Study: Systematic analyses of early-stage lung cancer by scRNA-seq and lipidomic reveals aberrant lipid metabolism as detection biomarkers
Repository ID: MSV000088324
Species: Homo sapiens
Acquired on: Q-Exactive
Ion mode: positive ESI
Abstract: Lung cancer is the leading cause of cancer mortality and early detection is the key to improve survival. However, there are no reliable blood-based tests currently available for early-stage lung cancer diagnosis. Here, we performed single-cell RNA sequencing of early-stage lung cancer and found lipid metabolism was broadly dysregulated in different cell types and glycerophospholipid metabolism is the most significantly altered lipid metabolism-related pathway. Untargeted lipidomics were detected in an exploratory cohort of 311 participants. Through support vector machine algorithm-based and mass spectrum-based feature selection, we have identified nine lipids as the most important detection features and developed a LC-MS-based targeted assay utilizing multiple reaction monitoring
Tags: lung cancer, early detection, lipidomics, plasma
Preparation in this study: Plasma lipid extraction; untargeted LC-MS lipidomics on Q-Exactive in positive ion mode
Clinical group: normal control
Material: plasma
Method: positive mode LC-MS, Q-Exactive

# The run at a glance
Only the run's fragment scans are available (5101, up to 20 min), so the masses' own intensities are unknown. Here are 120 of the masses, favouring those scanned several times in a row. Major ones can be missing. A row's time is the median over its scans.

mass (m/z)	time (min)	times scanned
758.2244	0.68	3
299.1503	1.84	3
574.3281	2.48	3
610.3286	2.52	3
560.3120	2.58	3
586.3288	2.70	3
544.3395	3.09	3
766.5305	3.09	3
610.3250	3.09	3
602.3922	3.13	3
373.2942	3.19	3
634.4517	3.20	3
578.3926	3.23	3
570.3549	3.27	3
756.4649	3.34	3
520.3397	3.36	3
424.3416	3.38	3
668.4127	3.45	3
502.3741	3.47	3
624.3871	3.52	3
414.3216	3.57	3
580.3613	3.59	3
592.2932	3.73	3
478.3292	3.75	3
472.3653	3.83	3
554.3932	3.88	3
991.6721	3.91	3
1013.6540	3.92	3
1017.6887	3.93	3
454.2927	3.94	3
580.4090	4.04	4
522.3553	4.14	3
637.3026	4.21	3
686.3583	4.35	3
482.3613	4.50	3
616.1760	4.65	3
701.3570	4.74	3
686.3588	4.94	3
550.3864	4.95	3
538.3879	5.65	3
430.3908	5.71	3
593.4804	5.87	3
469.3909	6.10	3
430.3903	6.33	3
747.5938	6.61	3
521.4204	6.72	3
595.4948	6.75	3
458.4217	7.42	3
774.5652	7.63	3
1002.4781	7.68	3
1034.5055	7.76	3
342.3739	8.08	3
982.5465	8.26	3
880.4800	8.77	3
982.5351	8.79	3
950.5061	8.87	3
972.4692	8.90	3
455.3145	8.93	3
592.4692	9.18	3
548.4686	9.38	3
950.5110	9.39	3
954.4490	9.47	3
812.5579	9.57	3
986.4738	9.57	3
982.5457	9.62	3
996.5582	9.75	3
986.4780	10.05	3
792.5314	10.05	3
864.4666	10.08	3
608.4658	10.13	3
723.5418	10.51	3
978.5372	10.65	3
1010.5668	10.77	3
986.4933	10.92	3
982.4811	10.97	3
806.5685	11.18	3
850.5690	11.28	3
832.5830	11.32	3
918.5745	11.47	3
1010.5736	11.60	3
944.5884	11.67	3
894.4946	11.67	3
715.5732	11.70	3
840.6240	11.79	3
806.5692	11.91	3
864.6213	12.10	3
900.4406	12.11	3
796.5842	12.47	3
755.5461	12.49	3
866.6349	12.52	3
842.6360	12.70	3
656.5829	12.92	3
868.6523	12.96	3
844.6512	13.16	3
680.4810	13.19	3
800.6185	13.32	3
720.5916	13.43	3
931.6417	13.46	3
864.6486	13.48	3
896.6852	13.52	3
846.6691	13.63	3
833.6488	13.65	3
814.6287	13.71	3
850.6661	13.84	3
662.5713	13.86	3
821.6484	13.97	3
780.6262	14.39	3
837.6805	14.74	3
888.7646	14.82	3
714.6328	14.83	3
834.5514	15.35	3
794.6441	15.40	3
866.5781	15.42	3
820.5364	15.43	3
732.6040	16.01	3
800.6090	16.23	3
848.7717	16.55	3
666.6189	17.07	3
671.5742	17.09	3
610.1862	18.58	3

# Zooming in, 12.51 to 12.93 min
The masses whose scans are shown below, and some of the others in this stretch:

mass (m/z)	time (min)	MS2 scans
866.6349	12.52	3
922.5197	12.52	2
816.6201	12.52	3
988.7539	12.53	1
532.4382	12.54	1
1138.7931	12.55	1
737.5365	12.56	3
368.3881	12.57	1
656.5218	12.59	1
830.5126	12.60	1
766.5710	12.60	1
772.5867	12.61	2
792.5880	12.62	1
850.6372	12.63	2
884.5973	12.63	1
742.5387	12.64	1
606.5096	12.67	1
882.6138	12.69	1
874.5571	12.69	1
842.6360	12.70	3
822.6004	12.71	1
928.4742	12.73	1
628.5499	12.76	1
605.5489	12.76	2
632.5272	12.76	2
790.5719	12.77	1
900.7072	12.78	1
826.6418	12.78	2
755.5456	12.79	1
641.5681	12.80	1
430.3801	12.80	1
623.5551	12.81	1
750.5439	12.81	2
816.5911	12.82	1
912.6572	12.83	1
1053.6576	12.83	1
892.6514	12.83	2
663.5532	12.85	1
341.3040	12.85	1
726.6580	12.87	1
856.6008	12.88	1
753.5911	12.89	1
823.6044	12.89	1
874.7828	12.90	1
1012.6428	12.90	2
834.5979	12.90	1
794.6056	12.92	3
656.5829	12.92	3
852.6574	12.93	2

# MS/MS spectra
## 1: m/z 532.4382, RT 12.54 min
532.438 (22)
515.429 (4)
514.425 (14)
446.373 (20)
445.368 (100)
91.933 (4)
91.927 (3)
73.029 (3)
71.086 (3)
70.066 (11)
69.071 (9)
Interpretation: Ion C33H58NO4+; neutral C33H57NO4, RDBE 6; structure open.
Peaks:
- 69.071 = C5H9+
- 70.066 = C4H8N+
- 445.368 = C29H49O3+ loss of C4H9NO
- 514.425 = C33H56NO3+ loss of H2O
- 532.438 = C33H58NO4+ precursor

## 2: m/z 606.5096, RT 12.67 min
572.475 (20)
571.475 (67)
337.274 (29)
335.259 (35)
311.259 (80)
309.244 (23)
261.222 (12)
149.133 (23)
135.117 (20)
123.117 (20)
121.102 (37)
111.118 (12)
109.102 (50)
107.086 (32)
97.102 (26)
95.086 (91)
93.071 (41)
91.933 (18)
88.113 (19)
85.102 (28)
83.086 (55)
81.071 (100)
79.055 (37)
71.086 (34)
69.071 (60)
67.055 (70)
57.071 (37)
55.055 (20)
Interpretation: Ion formula C37H68NO5+; adduct and structure open. Likely class: Glycerolipids.
Peaks:
- 55.055 = C4H7+
- 57.071 = C4H9+
- 67.055 = C5H7+
- 69.071 = C5H9+
- 71.086 = C5H11+
- 79.055 = C6H7+
- 81.071 = C6H9+
- 83.086 = C6H11+
- 85.102 = C6H13+
- 93.071 = C7H9+
- 95.086 = C7H11+
- 97.102 = C7H13+
- 107.086 = C8H11+
- 109.102 = C8H13+
- 111.118 = C8H15+
- 121.102 = C9H13+
- 123.117 = C9H15+
- 135.117 = C10H15+
- 149.133 = C11H17+
- 261.222 = C18H29O+
- 309.244 = C19H33O3+
- 311.259 = C19H35O3+
- 335.259 = C21H35O3+
- 337.274 = C21H37O3+
- 571.475 = C37H63O4+ loss of H2O + NH3
- 572.475 = C36H62NO4+

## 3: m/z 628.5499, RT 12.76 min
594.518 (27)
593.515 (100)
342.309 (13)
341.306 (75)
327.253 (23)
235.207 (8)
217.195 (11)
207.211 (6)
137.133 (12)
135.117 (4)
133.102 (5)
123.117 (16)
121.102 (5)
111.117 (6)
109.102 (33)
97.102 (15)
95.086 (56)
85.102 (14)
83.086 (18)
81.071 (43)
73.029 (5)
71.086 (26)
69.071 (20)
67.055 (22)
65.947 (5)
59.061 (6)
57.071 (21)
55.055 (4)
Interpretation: Tentative composition C37H74NO6+.
Peaks:
- 57.071 = C4H9+
- 67.055 = C5H7+
- 69.071 = C5H9+
- 71.086 = C5H11+
- 73.029 = C3H5O2+
- 81.071 = C6H9+
- 83.086 = C6H11+
- 85.102 = C6H13+
- 95.086 = C7H11+
- 97.102 = C7H13+
- 109.102 = C8H13+
- 111.117 = C8H15+
- 121.102 = C9H13+
- 123.117 = C9H15+
- 133.102 = C10H13+
- 137.133 = C10H17+
- 207.211 = C15H27+
- 217.195 = C16H25+
- 235.207 = C16H27O+
- 327.253 = C19H35O4+
- 341.306 = C21H41O3+
- 593.515 = C37H69O5+ loss of H2O + NH3

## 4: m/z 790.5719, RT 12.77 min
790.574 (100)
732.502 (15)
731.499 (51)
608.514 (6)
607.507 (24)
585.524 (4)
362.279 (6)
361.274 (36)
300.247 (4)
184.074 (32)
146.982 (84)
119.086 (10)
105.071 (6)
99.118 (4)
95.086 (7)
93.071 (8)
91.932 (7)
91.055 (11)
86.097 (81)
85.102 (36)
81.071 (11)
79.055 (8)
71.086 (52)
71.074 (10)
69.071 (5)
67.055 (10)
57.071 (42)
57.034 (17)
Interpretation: Tentatively the lipid PC O-36:4 (C44H82NO7P, [M+Na]+).
Peaks:
- 57.034 = C3H5O+
- 57.071 = C4H9+
- 67.055 = C5H7+
- 69.071 = C5H9+
- 71.086 = C5H11+
- 79.055 = C6H7+
- 81.071 = C6H9+
- 85.102 = C6H13+
- 86.097 = C5H12N+
- 91.055 = C7H7+
- 93.071 = C7H9+
- 95.086 = C7H11+
- 99.118 = C7H15+
- 105.071 = C8H9+
- 119.086 = C9H11+
- 146.982 = C2H5NaO4P+
- 608.514 = C35H72NNaO3P+
- 731.499 = C41H73NaO7P+ loss of C3H9N
- 790.574 = C44H82NNaO7P+ precursor

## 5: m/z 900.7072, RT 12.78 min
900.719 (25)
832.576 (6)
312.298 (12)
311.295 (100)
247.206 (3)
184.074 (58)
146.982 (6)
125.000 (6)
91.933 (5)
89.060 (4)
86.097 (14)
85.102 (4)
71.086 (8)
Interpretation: Fragments with one fitting formula: 86.097 C5H12N+, 71.086 C5H11+. No confident formula. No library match.

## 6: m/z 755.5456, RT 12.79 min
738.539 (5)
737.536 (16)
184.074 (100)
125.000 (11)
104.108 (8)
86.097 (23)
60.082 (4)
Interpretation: Precursor loses H2O to 737.536. Fragments with one fitting formula: 104.108 C5H14NO+, 86.097 C5H12N+. No confident formula. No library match.

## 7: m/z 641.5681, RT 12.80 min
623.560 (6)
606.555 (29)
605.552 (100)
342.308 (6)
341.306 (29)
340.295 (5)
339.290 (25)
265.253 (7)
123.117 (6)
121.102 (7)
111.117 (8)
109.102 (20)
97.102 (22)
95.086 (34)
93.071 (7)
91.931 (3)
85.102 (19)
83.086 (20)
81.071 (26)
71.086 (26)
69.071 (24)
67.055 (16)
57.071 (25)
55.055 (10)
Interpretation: Tentative composition C39H77O6+.
Peaks:
- 55.055 = C4H7+
- 57.071 = C4H9+
- 67.055 = C5H7+
- 69.071 = C5H9+
- 71.086 = C5H11+
- 81.071 = C6H9+
- 83.086 = C6H11+
- 85.102 = C6H13+
- 93.071 = C7H9+
- 95.086 = C7H11+
- 97.102 = C7H13+
- 109.102 = C8H13+
- 111.117 = C8H15+
- 121.102 = C9H13+
- 123.117 = C9H15+
- 265.253 = C18H33O+
- 339.290 = C21H39O3+
- 341.306 = C21H41O3+
- 605.552 = C39H73O4+ loss of 2 H2O
- 623.560 = C39H75O5+ loss of H2O

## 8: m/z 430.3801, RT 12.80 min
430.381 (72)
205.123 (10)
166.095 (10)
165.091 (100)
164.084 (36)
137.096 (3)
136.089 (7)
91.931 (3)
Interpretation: Formula candidates: C27H48N3O+, score 0.63. If right, neutral C27H47N3O, [M+H]+. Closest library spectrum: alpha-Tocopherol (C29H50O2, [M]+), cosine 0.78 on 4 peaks; too weak to name it.

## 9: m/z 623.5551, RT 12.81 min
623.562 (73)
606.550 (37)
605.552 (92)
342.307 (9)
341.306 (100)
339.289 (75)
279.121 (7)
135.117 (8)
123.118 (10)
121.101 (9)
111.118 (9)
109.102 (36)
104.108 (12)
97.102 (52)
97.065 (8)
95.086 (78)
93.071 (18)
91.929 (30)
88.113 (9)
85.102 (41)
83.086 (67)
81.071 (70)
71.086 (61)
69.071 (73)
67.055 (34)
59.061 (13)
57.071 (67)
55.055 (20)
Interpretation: Ion C39H75O5+, likely [M+H]+ of C39H74O5; structure open. Likely class: Glycerolipids.
Peaks:
- 55.055 = C4H7+
- 57.071 = C4H9+
- 67.055 = C5H7+
- 69.071 = C5H9+
- 71.086 = C5H11+
- 81.071 = C6H9+
- 83.086 = C6H11+
- 85.102 = C6H13+
- 93.071 = C7H9+
- 95.086 = C7H11+
- 97.065 = C6H9O+
- 97.102 = C7H13+
- 109.102 = C8H13+
- 111.118 = C8H15+
- 121.101 = C9H13+
- 123.118 = C9H15+
- 135.117 = C10H15+
- 339.289 = C21H39O3+
- 341.306 = C21H41O3+
- 605.552 = C39H73O4+ loss of H2O
- 623.562 = C39H75O5+ precursor

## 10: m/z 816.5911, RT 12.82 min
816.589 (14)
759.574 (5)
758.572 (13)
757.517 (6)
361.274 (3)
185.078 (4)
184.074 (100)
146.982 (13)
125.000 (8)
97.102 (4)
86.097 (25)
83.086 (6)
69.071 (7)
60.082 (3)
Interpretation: Tentative composition C46H84NNaO7P+. Likely class: Glycerophospholipids.
Peaks:
- 69.071 = C5H9+
- 83.086 = C6H11+
- 86.097 = C5H12N+
- 146.982 = C2H5NaO4P+
- 757.517 = C43H75NaO7P+ loss of C3H9N
- 816.589 = C46H84NNaO7P+ precursor

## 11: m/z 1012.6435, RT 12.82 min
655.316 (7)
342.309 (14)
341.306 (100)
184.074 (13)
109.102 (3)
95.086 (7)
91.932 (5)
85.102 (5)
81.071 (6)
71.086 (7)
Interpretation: Fragments with one fitting formula: 95.086 C7H11+, 81.071 C6H9+, 71.086 C5H11+. No confident formula. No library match.

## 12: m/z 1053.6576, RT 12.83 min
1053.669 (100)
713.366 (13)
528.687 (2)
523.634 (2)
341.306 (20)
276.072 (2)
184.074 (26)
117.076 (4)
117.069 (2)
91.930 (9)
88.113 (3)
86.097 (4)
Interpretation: Fragments with one fitting formula: 88.113 C5H14N+, 86.097 C5H12N+. No confident formula. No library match.

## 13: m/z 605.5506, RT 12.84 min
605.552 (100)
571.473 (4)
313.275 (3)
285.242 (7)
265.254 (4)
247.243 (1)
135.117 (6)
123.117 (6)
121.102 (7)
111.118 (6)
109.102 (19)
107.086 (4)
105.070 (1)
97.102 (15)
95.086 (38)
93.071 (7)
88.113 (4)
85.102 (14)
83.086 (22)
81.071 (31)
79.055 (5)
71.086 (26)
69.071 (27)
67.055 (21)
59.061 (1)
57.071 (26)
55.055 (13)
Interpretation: Comes out with scan 9, and the two masses fit one molecule, C39H74O5, as [M+H]+ there and [M+H-H2O]+ here. The ion is then C39H73O4+.
Peaks:
- 55.055 = C4H7+
- 57.071 = C4H9+
- 67.055 = C5H7+
- 69.071 = C5H9+
- 71.086 = C5H11+
- 79.055 = C6H7+
- 81.071 = C6H9+
- 83.086 = C6H11+
- 85.102 = C6H13+
- 93.071 = C7H9+
- 95.086 = C7H11+
- 97.102 = C7H13+
- 107.086 = C8H11+
- 109.102 = C8H13+
- 111.118 = C8H15+
- 121.102 = C9H13+
- 123.117 = C9H15+
- 135.117 = C10H15+
- 265.254 = C18H33O+
- 285.242 = C17H33O3+
- 313.275 = C19H37O3+
- 605.552 = C39H73O4+ precursor

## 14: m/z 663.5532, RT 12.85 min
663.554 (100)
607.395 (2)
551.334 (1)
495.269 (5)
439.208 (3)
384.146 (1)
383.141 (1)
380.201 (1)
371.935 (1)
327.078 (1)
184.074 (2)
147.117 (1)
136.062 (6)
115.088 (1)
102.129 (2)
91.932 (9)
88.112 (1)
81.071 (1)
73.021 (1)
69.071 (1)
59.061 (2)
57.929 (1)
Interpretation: Fragments with one fitting formula: 147.117 C11H15+, 115.088 C5H11N2O+, 102.129 C6H16N+, 88.112 C5H14N+, 81.071 C6H9+, 69.071 C5H9+, 59.061 C2H7N2+. No confident formula. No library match.

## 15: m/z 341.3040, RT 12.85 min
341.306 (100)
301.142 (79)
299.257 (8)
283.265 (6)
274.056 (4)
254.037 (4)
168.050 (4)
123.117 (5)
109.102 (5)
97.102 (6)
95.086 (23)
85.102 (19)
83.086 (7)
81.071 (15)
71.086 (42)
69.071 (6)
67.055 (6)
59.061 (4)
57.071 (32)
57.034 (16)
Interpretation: Tentative composition C21H41O3+.
Peaks:
- 57.034 = C3H5O+
- 57.071 = C4H9+
- 67.055 = C5H7+
- 69.071 = C5H9+
- 71.086 = C5H11+
- 81.071 = C6H9+
- 83.086 = C6H11+
- 85.102 = C6H13+
- 95.086 = C7H11+
- 97.102 = C7H13+
- 109.102 = C8H13+
- 123.117 = C9H15+
- 283.265 = C18H35O2+ loss of C3H6O
- 341.306 = C21H41O3+ precursor

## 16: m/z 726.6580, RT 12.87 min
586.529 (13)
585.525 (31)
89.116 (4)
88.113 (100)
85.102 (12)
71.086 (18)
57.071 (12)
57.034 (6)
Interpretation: Fragments with one fitting formula: 88.113 C5H14N+, 85.102 C6H13+, 71.086 C5H11+, 57.071 C4H9+, 57.034 C3H5O+. No confident formula. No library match.

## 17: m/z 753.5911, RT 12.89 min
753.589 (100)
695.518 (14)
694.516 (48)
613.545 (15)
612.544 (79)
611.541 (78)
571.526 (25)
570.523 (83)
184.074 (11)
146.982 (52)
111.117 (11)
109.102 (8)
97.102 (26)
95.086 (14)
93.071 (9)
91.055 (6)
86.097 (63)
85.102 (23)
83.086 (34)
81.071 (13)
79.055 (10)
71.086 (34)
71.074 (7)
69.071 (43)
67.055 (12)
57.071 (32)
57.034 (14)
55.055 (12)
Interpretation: Ion C41H83N2NaO6P+, likely [M+Na]+ of C41H83N2O6P; structure open.
Peaks:
- 55.055 = C4H7+
- 57.034 = C3H5O+
- 57.071 = C4H9+
- 67.055 = C5H7+
- 69.071 = C5H9+
- 71.086 = C5H11+
- 79.055 = C6H7+
- 81.071 = C6H9+
- 83.086 = C6H11+
- 85.102 = C6H13+
- 86.097 = C5H12N+
- 91.055 = C7H7+
- 93.071 = C7H9+
- 95.086 = C7H11+
- 97.102 = C7H13+
- 109.102 = C8H13+
- 111.117 = C8H15+
- 612.544 = C35H76NNaO3P+
- 694.516 = C38H74NNaO6P+ loss of C3H9N
- 753.589 = C41H83N2NaO6P+ precursor

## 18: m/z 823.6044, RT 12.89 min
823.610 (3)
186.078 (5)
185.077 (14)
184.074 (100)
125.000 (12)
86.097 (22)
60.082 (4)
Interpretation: Tentative composition C47H85NO8P+.

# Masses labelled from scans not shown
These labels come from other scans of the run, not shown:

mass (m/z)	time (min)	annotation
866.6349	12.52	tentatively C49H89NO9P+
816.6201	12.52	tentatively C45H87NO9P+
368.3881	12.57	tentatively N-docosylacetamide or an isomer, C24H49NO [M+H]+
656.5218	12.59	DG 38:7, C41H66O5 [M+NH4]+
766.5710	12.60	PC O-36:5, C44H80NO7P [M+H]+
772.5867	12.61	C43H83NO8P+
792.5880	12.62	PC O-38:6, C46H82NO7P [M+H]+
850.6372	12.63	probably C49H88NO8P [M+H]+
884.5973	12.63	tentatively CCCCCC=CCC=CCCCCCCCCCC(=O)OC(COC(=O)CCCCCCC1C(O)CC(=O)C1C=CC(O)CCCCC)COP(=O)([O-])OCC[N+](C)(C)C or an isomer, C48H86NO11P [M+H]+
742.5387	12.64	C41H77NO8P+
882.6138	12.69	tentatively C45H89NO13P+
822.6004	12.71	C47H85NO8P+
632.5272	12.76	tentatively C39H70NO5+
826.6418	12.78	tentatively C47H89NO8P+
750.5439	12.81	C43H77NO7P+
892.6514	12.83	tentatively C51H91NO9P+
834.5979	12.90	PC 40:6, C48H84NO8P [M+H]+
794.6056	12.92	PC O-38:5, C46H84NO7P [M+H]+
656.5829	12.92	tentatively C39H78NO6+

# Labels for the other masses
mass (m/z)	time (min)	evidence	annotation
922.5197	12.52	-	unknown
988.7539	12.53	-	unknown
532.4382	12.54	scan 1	C33H58NO4+
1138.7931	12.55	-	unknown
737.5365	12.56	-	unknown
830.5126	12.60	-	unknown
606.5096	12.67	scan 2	C37H68NO5+
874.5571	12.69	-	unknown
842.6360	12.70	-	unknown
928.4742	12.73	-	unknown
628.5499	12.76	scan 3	tentatively C37H74NO6+
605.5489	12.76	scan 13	tentatively C39H73O4+
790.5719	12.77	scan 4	tentatively PC O-36:4, C44H82NO7P [M+Na]+
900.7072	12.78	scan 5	unknown
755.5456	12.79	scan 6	unknown
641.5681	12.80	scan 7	tentatively C39H77O6+
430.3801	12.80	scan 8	unknown
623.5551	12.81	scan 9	probably C39H74O5 [M+H]+
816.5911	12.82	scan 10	tentatively C46H84NNaO7P+
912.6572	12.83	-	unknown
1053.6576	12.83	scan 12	unknown
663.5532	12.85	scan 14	unknown
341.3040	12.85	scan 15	tentatively C21H41O3+
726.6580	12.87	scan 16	unknown
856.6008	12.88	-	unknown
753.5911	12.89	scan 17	probably C41H83N2O6P [M+Na]+
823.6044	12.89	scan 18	perhaps an isotope peak of C47H85NO8P+
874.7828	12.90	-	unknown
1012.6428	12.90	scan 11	unknown
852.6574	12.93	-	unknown